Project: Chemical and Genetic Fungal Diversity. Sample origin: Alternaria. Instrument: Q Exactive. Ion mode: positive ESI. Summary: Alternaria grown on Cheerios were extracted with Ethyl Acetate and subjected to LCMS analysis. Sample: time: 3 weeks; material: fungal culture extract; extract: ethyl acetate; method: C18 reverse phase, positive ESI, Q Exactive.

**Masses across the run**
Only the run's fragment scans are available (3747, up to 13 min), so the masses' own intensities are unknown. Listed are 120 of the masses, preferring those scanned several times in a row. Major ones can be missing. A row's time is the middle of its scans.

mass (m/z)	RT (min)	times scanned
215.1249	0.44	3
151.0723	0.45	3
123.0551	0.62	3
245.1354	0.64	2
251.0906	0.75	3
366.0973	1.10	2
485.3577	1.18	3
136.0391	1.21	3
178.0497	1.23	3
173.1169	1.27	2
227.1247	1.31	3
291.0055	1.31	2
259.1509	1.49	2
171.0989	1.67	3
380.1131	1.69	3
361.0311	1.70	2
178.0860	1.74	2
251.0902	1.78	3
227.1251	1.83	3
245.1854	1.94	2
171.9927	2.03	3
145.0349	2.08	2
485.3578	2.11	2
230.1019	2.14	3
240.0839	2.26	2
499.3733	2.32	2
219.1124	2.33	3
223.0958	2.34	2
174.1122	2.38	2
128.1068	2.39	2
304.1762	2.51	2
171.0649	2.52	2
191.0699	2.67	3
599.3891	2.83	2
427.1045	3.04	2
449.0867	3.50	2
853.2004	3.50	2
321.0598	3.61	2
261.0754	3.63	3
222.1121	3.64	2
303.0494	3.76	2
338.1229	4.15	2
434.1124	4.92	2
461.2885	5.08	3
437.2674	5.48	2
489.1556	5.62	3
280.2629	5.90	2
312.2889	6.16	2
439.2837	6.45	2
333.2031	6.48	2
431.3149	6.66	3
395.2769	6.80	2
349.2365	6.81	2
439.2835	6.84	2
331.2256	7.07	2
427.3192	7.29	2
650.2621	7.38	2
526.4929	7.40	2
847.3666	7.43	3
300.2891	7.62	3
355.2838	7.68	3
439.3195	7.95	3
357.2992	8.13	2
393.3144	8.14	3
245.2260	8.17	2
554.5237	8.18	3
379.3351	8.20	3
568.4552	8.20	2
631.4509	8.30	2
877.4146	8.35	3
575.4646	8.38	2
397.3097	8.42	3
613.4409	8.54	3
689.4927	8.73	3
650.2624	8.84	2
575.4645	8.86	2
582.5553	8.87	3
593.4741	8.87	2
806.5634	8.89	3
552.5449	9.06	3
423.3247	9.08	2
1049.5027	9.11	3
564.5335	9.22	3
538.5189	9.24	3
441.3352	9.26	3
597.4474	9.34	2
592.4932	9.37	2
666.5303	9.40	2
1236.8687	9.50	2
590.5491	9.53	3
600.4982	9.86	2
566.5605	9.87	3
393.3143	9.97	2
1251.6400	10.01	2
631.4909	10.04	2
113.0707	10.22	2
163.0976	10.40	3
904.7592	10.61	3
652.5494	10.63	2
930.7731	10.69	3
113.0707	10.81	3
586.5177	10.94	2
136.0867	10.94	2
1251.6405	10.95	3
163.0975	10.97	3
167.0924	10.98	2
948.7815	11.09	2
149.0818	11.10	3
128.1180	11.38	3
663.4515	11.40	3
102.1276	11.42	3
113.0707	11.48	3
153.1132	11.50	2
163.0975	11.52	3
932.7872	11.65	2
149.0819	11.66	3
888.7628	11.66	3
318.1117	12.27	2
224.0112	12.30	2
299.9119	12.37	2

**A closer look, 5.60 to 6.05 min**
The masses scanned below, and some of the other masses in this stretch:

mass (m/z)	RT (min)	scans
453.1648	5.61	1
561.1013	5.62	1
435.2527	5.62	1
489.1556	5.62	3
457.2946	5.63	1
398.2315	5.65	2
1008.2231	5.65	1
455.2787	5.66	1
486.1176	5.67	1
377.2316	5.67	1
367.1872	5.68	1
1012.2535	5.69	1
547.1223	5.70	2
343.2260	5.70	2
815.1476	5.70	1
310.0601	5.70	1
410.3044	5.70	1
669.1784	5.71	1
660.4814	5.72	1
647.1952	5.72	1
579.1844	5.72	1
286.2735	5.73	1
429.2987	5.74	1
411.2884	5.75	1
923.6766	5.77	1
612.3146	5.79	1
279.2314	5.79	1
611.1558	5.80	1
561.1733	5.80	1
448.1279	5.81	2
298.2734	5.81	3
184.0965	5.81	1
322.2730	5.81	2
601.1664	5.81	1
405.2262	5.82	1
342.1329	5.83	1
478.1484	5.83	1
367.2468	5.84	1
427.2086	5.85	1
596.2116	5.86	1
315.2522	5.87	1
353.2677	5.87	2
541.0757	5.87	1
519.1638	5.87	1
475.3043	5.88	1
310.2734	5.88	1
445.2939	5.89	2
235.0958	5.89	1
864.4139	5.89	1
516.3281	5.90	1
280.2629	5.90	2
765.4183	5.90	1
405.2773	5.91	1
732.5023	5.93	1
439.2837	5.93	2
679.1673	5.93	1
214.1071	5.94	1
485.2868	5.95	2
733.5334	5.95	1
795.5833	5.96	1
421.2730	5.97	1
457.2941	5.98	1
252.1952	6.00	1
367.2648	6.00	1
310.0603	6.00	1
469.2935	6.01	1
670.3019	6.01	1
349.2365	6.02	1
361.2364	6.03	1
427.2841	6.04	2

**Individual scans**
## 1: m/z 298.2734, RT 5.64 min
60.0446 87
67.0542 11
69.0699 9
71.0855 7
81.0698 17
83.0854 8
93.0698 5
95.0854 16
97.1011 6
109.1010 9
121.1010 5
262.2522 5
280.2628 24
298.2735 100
Ion formula C18H36NO2+; adduct and structure open.
Fragment ions:
298.2735 = precursor
280.2628 = C18H34NO+ loss of H2O
262.2522 = C18H32N+ loss of 2 H2O
109.1010 = C8H13+ loss of C10H23NO2
97.1011 = C7H13+
95.0854 = C7H11+
93.0698 = C7H9+
83.0854 = C6H11+
81.0698 = C6H9+
71.0855 = C5H11+
69.0699 = C5H9+
67.0542 = C5H7+
60.0446 = C2H6NO+

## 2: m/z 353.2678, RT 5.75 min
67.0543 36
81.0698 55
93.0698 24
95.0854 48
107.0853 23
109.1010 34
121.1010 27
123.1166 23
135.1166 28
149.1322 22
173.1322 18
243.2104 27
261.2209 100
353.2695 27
Ion formula C21H37O4+; adduct and structure open. Class: Fatty Acyls.
Fragment ions:
353.2695 = precursor
261.2209 = C18H29O+ loss of C3H8O3
243.2104 = C18H27+
173.1322 = C13H17+
149.1322 = C11H17+
135.1166 = C10H15+
123.1166 = C9H15+
109.1010 = C8H13+
107.0853 = C8H11+
95.0854 = C7H11+
93.0698 = C7H9+
81.0698 = C6H9+
67.0543 = C5H7+

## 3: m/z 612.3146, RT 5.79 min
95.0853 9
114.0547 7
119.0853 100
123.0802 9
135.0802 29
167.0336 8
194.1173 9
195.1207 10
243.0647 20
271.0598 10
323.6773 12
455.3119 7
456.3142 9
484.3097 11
Low-mass fragments fit 135.0802 C9H11O+, 123.0802 C8H11O+, 119.0853 C9H11+, 114.0547 C5H8NO2+, 95.0853 C7H11+.

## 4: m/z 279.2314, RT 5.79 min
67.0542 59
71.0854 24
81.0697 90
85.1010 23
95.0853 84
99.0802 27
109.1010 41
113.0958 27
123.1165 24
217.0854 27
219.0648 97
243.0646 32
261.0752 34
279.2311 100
Ion formula C18H31O2+; adduct and structure open.
Fragment ions:
279.2311 = precursor
123.1165 = C9H15+ loss of C9H16O2
113.0958 = C7H13O+ loss of C11H18O
109.1010 = C8H13+ loss of C10H18O2
99.0802 = C6H11O+ loss of C12H20O
95.0853 = C7H11+ loss of C11H20O2
85.1010 = C6H13+ loss of C12H18O2
81.0697 = C6H9+ loss of C12H22O2
71.0854 = C5H11+
67.0542 = C5H7+

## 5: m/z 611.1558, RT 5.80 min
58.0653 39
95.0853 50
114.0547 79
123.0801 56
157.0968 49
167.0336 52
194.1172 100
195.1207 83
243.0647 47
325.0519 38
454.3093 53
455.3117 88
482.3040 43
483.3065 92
Low-mass fragments fit 157.0968 C7H13N2O2+, 123.0801 C8H11O+, 114.0547 C5H8NO2+, 95.0853 C7H11+, 58.0653 C3H8N+.

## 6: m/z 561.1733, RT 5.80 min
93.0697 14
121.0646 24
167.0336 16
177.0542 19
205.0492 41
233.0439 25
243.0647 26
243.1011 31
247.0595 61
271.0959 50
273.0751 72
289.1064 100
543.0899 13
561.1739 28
Formula candidates: C31H29O10+ 0.85. Assuming C31H29O10+: fragment formulas: 289.1064 C16H17O5+, 273.0751 C15H13O5+, 271.0959 C16H15O4+, 247.0595 C13H11O5+, 243.1011 C15H15O3+, 243.0647 C14H11O4+, 233.0439 C12H9O5+, 205.0492 C11H9O4+, 177.0542 C10H9O3+, 167.0336 C8H7O4+, 121.0646 C8H9O+, 93.0697 C7H9+.

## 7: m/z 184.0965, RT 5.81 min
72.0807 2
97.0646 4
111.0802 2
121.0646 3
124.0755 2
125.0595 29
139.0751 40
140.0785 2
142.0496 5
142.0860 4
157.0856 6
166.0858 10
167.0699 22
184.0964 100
Likely formula C9H13NO3 ([M+H]+, ion C9H14NO3+).
Fragment ions:
184.0964 = precursor
167.0699 = C9H11O3+ loss of NH3
166.0858 = C9H12NO2+ loss of H2O
157.0856 = C8H13O3+ loss of HCN
142.0860 = C7H12NO2+ loss of C2H2O
142.0496 = C6H8NO3+ loss of C3H6
139.0751 = C8H11O2+ loss of CH3NO
125.0595 = C7H9O2+ loss of C2H5NO
124.0755 = C7H10NO+ loss of C2H4O2
121.0646 = C8H9O+ loss of CH5NO2
111.0802 = C7H11O+ loss of C2H3NO2
97.0646 = C6H9O+ loss of C3H5NO2
72.0807 = C4H10N+ loss of C5H4O3
Chance of each structure for C9H13NO3 [M+H]+:
3-Aipta, CC(=O)C1=C(O)C(C(C)C)NC1=O 0.15
none of these 0.85

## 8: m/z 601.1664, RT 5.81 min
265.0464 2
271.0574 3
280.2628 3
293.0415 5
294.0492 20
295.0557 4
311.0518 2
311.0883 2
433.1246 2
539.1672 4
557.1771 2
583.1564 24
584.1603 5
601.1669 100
Likely formula C31H30O11 ([M+Na]+, ion C31H30NaO11+).
Fragment ions:
601.1669 = precursor
583.1564 = C31H28NaO10+ loss of H2O
557.1771 = C30H30NaO9+ loss of CO2
539.1672 = C30H28NaO8+ loss of CH2O3
433.1246 = C23H22NaO7+ loss of C8H8O4
311.0883 = C16H16NaO5+
311.0518 = C15H12NaO6+
294.0492 = C15H11NaO5+•
293.0415 = C15H10NaO5+
271.0574 = C13H12NaO5+
265.0464 = C14H10NaO4+

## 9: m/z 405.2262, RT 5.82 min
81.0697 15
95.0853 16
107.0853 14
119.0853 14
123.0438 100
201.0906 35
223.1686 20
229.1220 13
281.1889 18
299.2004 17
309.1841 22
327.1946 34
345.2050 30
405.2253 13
Ion formula C23H33O6+; adduct and structure open. Class: Prenol lipids.
Fragment ions:
405.2253 = precursor
345.2050 = C21H29O4+ loss of C2H4O2
327.1946 = C21H27O3+ loss of C2H6O3
309.1841 = C21H25O2+
299.2004 = C20H27O2+ loss of C3H6O4
281.1889 = C20H25O+ loss of C3H8O5
229.1220 = C15H17O2+ loss of C8H16O4
223.1686 = C14H23O2+ loss of C9H10O4
201.0906 = C13H13O2+
123.0438 = C7H7O2+
119.0853 = C9H11+
107.0853 = C8H11+
95.0853 = C7H11+
81.0697 = C6H9+

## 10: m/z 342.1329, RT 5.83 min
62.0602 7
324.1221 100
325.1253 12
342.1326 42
Likely formula C19H19NO5 ([M+H]+, ion C19H20NO5+).
Fragment ions:
342.1326 = precursor
324.1221 = C19H18NO4+ loss of H2O
62.0602 = C2H8NO+

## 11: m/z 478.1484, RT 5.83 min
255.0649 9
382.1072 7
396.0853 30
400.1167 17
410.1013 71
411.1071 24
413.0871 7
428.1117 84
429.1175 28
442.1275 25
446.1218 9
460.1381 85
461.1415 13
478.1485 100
Likely formula C26H23NO8 ([M+H]+, ion C26H24NO8+).
Fragment ions:
478.1485 = precursor
460.1381 = C26H22NO7+ loss of H2O
446.1218 = C25H20NO7+ loss of CH4O
442.1275 = C26H20NO6+ loss of 2 H2O
428.1117 = C25H18NO6+
410.1013 = C25H16NO5+
400.1167 = C24H18NO5+ loss of C2H6O3
396.0853 = C24H14NO5+
382.1072 = C24H16NO4+
255.0649 = C15H11O4+

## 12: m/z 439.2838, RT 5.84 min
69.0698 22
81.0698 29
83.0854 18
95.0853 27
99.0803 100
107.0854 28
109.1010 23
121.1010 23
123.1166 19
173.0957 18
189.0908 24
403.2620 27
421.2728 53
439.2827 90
Ion formula C28H39O4+; adduct and structure open.
Fragment ions:
439.2827 = precursor
421.2728 = C28H37O3+ loss of H2O
403.2620 = C28H35O2+ loss of 2 H2O
189.0908 = C12H13O2+
173.0957 = C12H13O+
123.1166 = C9H15+
109.1010 = C8H13+
107.0854 = C8H11+
99.0803 = C6H11O+
95.0853 = C7H11+
83.0854 = C6H11+
81.0698 = C6H9+
69.0698 = C5H9+

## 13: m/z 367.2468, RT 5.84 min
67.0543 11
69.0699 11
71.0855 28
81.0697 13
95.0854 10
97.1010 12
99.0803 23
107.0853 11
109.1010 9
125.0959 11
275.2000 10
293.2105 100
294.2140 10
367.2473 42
Ion formula C21H35O5+; adduct and structure open.
Fragment ions:
367.2473 = precursor
293.2105 = C18H29O3+ loss of C3H6O2
275.2000 = C18H27O2+ loss of C3H8O3
125.0959 = C8H13O+
109.1010 = C8H13+
107.0853 = C8H11+
99.0803 = C6H11O+
97.1010 = C7H13+
95.0854 = C7H11+
81.0697 = C6H9+
71.0855 = C5H11+
69.0699 = C5H9+
67.0543 = C5H7+

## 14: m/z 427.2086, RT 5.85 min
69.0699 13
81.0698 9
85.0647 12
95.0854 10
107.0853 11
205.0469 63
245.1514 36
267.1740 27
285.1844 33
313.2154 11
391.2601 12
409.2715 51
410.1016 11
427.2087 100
Likely formula C23H32O6 ([M+Na]+, ion C23H32NaO6+).
Fragment ions:
427.2087 = precursor
313.2154 = C21H29O2+ loss of C2H3NaO4
285.1844 = C19H25O2+ loss of C4H7NaO4
267.1740 = C19H23O+ loss of C4H9NaO5
245.1514 = C14H22NaO2+ loss of C9H10O4
205.0469 = C9H10NaO4+
107.0853 = C8H11+
95.0854 = C7H11+
85.0647 = C5H9O+
81.0698 = C6H9+
69.0699 = C5H9+

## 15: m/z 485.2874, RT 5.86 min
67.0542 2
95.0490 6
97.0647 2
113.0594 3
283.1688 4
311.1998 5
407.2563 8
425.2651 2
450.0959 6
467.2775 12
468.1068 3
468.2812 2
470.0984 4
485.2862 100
Likely formula C27H42O6 ([M+Na]+, ion C27H42NaO6+).
Fragment ions:
485.2862 = precursor
467.2775 = C27H40NaO5+ loss of H2O
425.2651 = C25H38NaO4+ loss of C2H4O2
311.1998 = C21H27O2+
283.1688 = C19H23O2+
113.0594 = C6H9O2+
97.0647 = C6H9O+
95.0490 = C6H7O+
67.0542 = C5H7+

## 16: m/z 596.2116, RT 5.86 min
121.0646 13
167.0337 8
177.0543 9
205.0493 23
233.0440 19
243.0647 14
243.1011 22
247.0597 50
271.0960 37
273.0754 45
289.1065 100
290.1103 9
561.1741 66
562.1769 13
Comes out with scan 8, and the two masses fit one molecule, C31H30O11, as [M+Na]+ there and [M+NH4]+ here. Going by this scan only: Precursor loses H2O + NH3 to 561.1741. Formula candidates: C31H34NO11+ 0.78. Assuming C31H34NO11+: fragments: 561.1741 C31H29O10+, 289.1065 C16H17O5+, 273.0754 C15H13O5+, 271.0960 C16H15O4+, 247.0597 C13H11O5+, 243.1011 C15H15O3+, 243.0647 C14H11O4+, 233.0440 C12H9O5+, 205.0493 C11H9O4+, 177.0543 C10H9O3+, 167.0337 C8H7O4+, 121.0646 C8H9O+.

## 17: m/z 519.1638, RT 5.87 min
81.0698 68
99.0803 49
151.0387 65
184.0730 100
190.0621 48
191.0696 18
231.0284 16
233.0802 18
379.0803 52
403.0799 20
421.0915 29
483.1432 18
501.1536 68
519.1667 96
Level 4: C29H27O9+.
Fragment ions:
519.1667 = precursor
501.1536 = C29H25O8+ loss of H2O
483.1432 = C29H23O7+ loss of 2 H2O
421.0915 = C23H17O8+ loss of C6H10O
403.0799 = C23H15O7+ loss of C6H12O2
379.0803 = C21H15O7+ loss of C8H12O2
233.0802 = C13H13O4+
231.0284 = C12H7O5+
191.0696 = C11H11O3+
190.0621 = C11H10O3+•
151.0387 = C8H7O3+
99.0803 = C6H11O+
81.0698 = C6H9+

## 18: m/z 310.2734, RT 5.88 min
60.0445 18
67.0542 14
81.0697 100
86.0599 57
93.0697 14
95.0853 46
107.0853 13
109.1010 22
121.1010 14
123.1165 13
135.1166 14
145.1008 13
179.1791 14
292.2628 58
Ion formula C19H36NO2+; adduct and structure open.
Fragment ions:
292.2628 = C19H34NO+ loss of H2O
179.1791 = C13H23+ loss of C6H13NO2
145.1008 = C11H13+
135.1166 = C10H15+ loss of C9H21NO2
123.1165 = C9H15+ loss of C10H21NO2
109.1010 = C8H13+
107.0853 = C8H11+
95.0853 = C7H11+
93.0697 = C7H9+
86.0599 = C4H8NO+
81.0697 = C6H9+
67.0542 = C5H7+
60.0445 = C2H6NO+

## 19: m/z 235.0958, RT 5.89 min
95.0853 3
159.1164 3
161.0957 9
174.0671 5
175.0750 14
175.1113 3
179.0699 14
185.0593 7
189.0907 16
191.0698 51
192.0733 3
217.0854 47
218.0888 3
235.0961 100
Likely formula C13H14O4 ([M+H]+, ion C13H15O4+).
Fragment ions:
235.0961 = precursor
217.0854 = C13H13O3+ loss of H2O
191.0698 = C11H11O3+ loss of C2H4O
189.0907 = C12H13O2+ loss of CH2O2
185.0593 = C12H9O2+
179.0699 = C10H11O3+ loss of C3H4O
175.0750 = C11H11O2+ loss of C2H4O2
161.0957 = C11H13O+ loss of C2H2O3
95.0853 = C7H11+ loss of C6H4O4

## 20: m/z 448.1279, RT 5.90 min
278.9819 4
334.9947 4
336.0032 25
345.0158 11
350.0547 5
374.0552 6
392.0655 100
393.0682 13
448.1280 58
Likely metal adduct ion.

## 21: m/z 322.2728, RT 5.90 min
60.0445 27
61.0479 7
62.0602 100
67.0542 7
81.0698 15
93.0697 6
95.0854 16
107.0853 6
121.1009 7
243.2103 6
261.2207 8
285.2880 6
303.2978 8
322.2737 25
[M+H]+ of NAE 18:3, C20H35NO2 (rule-based lipid annotation).
Fragment ions:
322.2737 = precursor
261.2207 = C18H29O+ loss of C2H7NO
243.2103 = C18H27+
107.0853 = C8H11+
95.0854 = C7H11+
93.0697 = C7H9+
81.0698 = C6H9+
67.0542 = C5H7+
62.0602 = C2H8NO+
60.0445 = C2H6NO+

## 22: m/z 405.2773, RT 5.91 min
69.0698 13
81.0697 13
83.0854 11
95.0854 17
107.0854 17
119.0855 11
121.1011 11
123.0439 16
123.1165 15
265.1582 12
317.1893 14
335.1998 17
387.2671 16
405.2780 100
Ion formula probably C28H37O2+.
Fragment ions:
405.2780 = precursor
387.2671 = C28H35O+ loss of H2O
335.1998 = C23H27O2+ loss of C5H10
317.1893 = C23H25O+ loss of C5H12O
265.1582 = C19H21O+ loss of C9H16O
123.1165 = C9H15+
123.0439 = C7H7O2+
119.0855 = C9H11+
107.0854 = C8H11+
95.0854 = C7H11+
83.0854 = C6H11+
81.0697 = C6H9+
69.0698 = C5H9+

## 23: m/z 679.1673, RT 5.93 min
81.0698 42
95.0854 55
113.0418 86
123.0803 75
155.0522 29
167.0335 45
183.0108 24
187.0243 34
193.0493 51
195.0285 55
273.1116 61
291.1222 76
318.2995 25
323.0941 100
Low-mass fragments fit 123.0803 C8H11O+, 95.0854 C7H11+, 81.0698 C6H9+.

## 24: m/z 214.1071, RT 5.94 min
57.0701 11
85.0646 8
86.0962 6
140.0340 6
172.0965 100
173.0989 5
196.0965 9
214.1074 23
Likely formula C10H15NO4 ([M+H]+, ion C10H16NO4+).
Fragment ions:
214.1074 = precursor
196.0965 = C10H14NO3+ loss of H2O
172.0965 = C8H14NO3+ loss of C2H2O
140.0340 = C6H6NO3+ loss of C4H10O
86.0962 = C5H12N+ loss of C5H4O4
85.0646 = C5H9O+ loss of C5H7NO3
57.0701 = C4H9+ loss of C6H7NO4

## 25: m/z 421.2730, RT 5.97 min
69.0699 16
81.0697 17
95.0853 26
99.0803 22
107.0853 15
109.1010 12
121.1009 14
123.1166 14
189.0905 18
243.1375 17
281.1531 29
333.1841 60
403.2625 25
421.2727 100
Level 4: C28H37O3+.
Fragment ions:
421.2727 = precursor
403.2625 = C28H35O2+ loss of H2O
333.1841 = C23H25O2+ loss of C5H12O
281.1531 = C19H21O2+ loss of C9H16O
243.1375 = C16H19O2+ loss of C12H18O
189.0905 = C12H13O2+
123.1166 = C9H15+
109.1010 = C8H13+
107.0853 = C8H11+
99.0803 = C6H11O+
95.0853 = C7H11+
81.0697 = C6H9+
69.0699 = C5H9+

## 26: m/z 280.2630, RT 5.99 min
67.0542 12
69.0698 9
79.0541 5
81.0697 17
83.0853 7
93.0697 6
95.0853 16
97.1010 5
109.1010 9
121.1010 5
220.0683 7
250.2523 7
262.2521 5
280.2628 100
Ion formula C18H34NO+; adduct and structure open.
Fragment ions:
280.2628 = precursor
262.2521 = C18H32N+ loss of H2O
250.2523 = C17H32N+ loss of CH2O
109.1010 = C8H13+ loss of C10H21NO
97.1010 = C7H13+ loss of C11H21NO
95.0853 = C7H11+ loss of C11H23NO
93.0697 = C7H9+ loss of C11H25NO
83.0853 = C6H11+ loss of C12H23NO
81.0697 = C6H9+ loss of C12H25NO
79.0541 = C6H7+
69.0698 = C5H9+
67.0542 = C5H7+

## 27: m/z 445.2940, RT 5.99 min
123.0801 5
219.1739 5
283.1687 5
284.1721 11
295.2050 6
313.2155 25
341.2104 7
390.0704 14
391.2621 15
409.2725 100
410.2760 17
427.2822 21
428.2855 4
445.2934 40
Ion formula C27H41O5+; adduct and structure open.
Fragment ions:
445.2934 = precursor
427.2822 = C27H39O4+ loss of H2O
409.2725 = C27H37O3+ loss of 2 H2O
391.2621 = C27H35O2+ loss of 3 H2O
341.2104 = C22H29O3+ loss of C5H12O2
313.2155 = C21H29O2+ loss of C6H12O3
295.2050 = C21H27O+ loss of C6H14O4
283.1687 = C19H23O2+ loss of C8H18O3
219.1739 = C15H23O+
123.0801 = C8H11O+

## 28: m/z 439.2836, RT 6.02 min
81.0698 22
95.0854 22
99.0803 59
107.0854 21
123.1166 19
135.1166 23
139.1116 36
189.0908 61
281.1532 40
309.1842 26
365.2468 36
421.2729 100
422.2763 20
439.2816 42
Ion formula C28H39O4+; adduct and structure open.
Fragment ions:
439.2816 = precursor
421.2729 = C28H37O3+ loss of H2O
365.2468 = C25H33O2+ loss of C3H6O2
309.1842 = C21H25O2+ loss of C7H14O2
281.1532 = C19H21O2+ loss of C9H18O2
189.0908 = C12H13O2+
139.1116 = C9H15O+
135.1166 = C10H15+
123.1166 = C9H15+
107.0854 = C8H11+
99.0803 = C6H11O+
95.0854 = C7H11+
81.0698 = C6H9+

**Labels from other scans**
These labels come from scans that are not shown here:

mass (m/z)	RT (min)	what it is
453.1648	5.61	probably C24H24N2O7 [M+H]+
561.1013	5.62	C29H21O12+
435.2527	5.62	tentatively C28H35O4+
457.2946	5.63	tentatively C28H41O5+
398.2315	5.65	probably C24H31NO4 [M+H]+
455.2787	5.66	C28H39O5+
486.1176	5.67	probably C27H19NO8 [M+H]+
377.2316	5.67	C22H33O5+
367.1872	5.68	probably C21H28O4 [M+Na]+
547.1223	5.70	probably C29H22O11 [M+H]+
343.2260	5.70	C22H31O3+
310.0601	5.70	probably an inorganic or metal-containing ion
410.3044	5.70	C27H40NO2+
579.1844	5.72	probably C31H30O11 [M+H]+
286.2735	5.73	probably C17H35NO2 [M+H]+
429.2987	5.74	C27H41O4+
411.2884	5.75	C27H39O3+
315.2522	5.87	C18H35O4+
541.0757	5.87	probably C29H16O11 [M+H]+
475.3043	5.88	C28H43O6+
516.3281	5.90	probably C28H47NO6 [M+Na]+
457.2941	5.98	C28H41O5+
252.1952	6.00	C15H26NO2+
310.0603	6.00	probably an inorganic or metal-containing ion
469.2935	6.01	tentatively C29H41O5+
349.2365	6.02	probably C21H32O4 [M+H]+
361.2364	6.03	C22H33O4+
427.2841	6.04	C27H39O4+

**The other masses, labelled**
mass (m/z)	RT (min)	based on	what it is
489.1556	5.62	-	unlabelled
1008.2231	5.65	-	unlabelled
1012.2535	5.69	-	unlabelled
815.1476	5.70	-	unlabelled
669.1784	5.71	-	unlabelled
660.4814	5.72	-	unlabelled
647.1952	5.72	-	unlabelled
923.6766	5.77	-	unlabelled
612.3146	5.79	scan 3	unlabelled
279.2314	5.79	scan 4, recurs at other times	C18H31O2+ (perhaps background, or a peak's tail)
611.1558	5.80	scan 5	unlabelled
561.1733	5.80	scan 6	unlabelled
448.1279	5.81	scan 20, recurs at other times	probably a metal adduct ion (perhaps background, or a peak's tail)
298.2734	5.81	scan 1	C18H36NO2+
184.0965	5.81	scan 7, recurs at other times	probably C9H13NO3 [M+H]+ (perhaps background, or a peak's tail)
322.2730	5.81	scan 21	NAE 18:3, C20H35NO2 [M+H]+
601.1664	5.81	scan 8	probably C31H30O11 [M+Na]+
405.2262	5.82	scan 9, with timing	probably [M+H]+ of the molecule that gives 427.2086 (C23H32O6)
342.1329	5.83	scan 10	probably C19H19NO5 [M+H]+
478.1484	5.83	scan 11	probably C26H23NO8 [M+H]+
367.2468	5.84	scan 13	C21H35O5+
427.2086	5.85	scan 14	probably C23H32O6 [M+Na]+
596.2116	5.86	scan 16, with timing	probably [M+NH4]+ of the molecule that gives 601.1664 (C31H30O11)
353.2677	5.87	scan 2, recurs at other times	C21H37O4+ (perhaps background, or a peak's tail)
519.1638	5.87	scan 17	C29H27O9+
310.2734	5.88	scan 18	C19H36NO2+
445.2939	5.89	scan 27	C27H41O5+
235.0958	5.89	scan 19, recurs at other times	probably C13H14O4 [M+H]+ (perhaps background, or a peak's tail)
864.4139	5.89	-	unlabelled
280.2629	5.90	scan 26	C18H34NO+
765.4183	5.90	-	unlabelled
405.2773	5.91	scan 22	tentatively C28H37O2+
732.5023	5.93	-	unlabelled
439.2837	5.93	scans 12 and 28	C28H39O4+
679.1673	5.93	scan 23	unlabelled
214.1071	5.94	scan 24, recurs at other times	probably C10H15NO4 [M+H]+ (perhaps background, or a peak's tail)
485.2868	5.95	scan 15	probably C27H42O6 [M+Na]+
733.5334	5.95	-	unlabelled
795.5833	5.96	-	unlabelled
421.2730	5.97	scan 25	C28H37O3+
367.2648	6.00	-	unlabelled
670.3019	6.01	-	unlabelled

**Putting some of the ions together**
- At 5.81 min, 2 masses probably come from one molecule, C31H30O11: 601.1664 [M+Na]+ and 596.2116 [M+NH4]+.
- At 5.85 min, 2 masses probably come from one molecule, C23H32O6: 427.2086 [M+Na]+ and 405.2262 [M+H]+.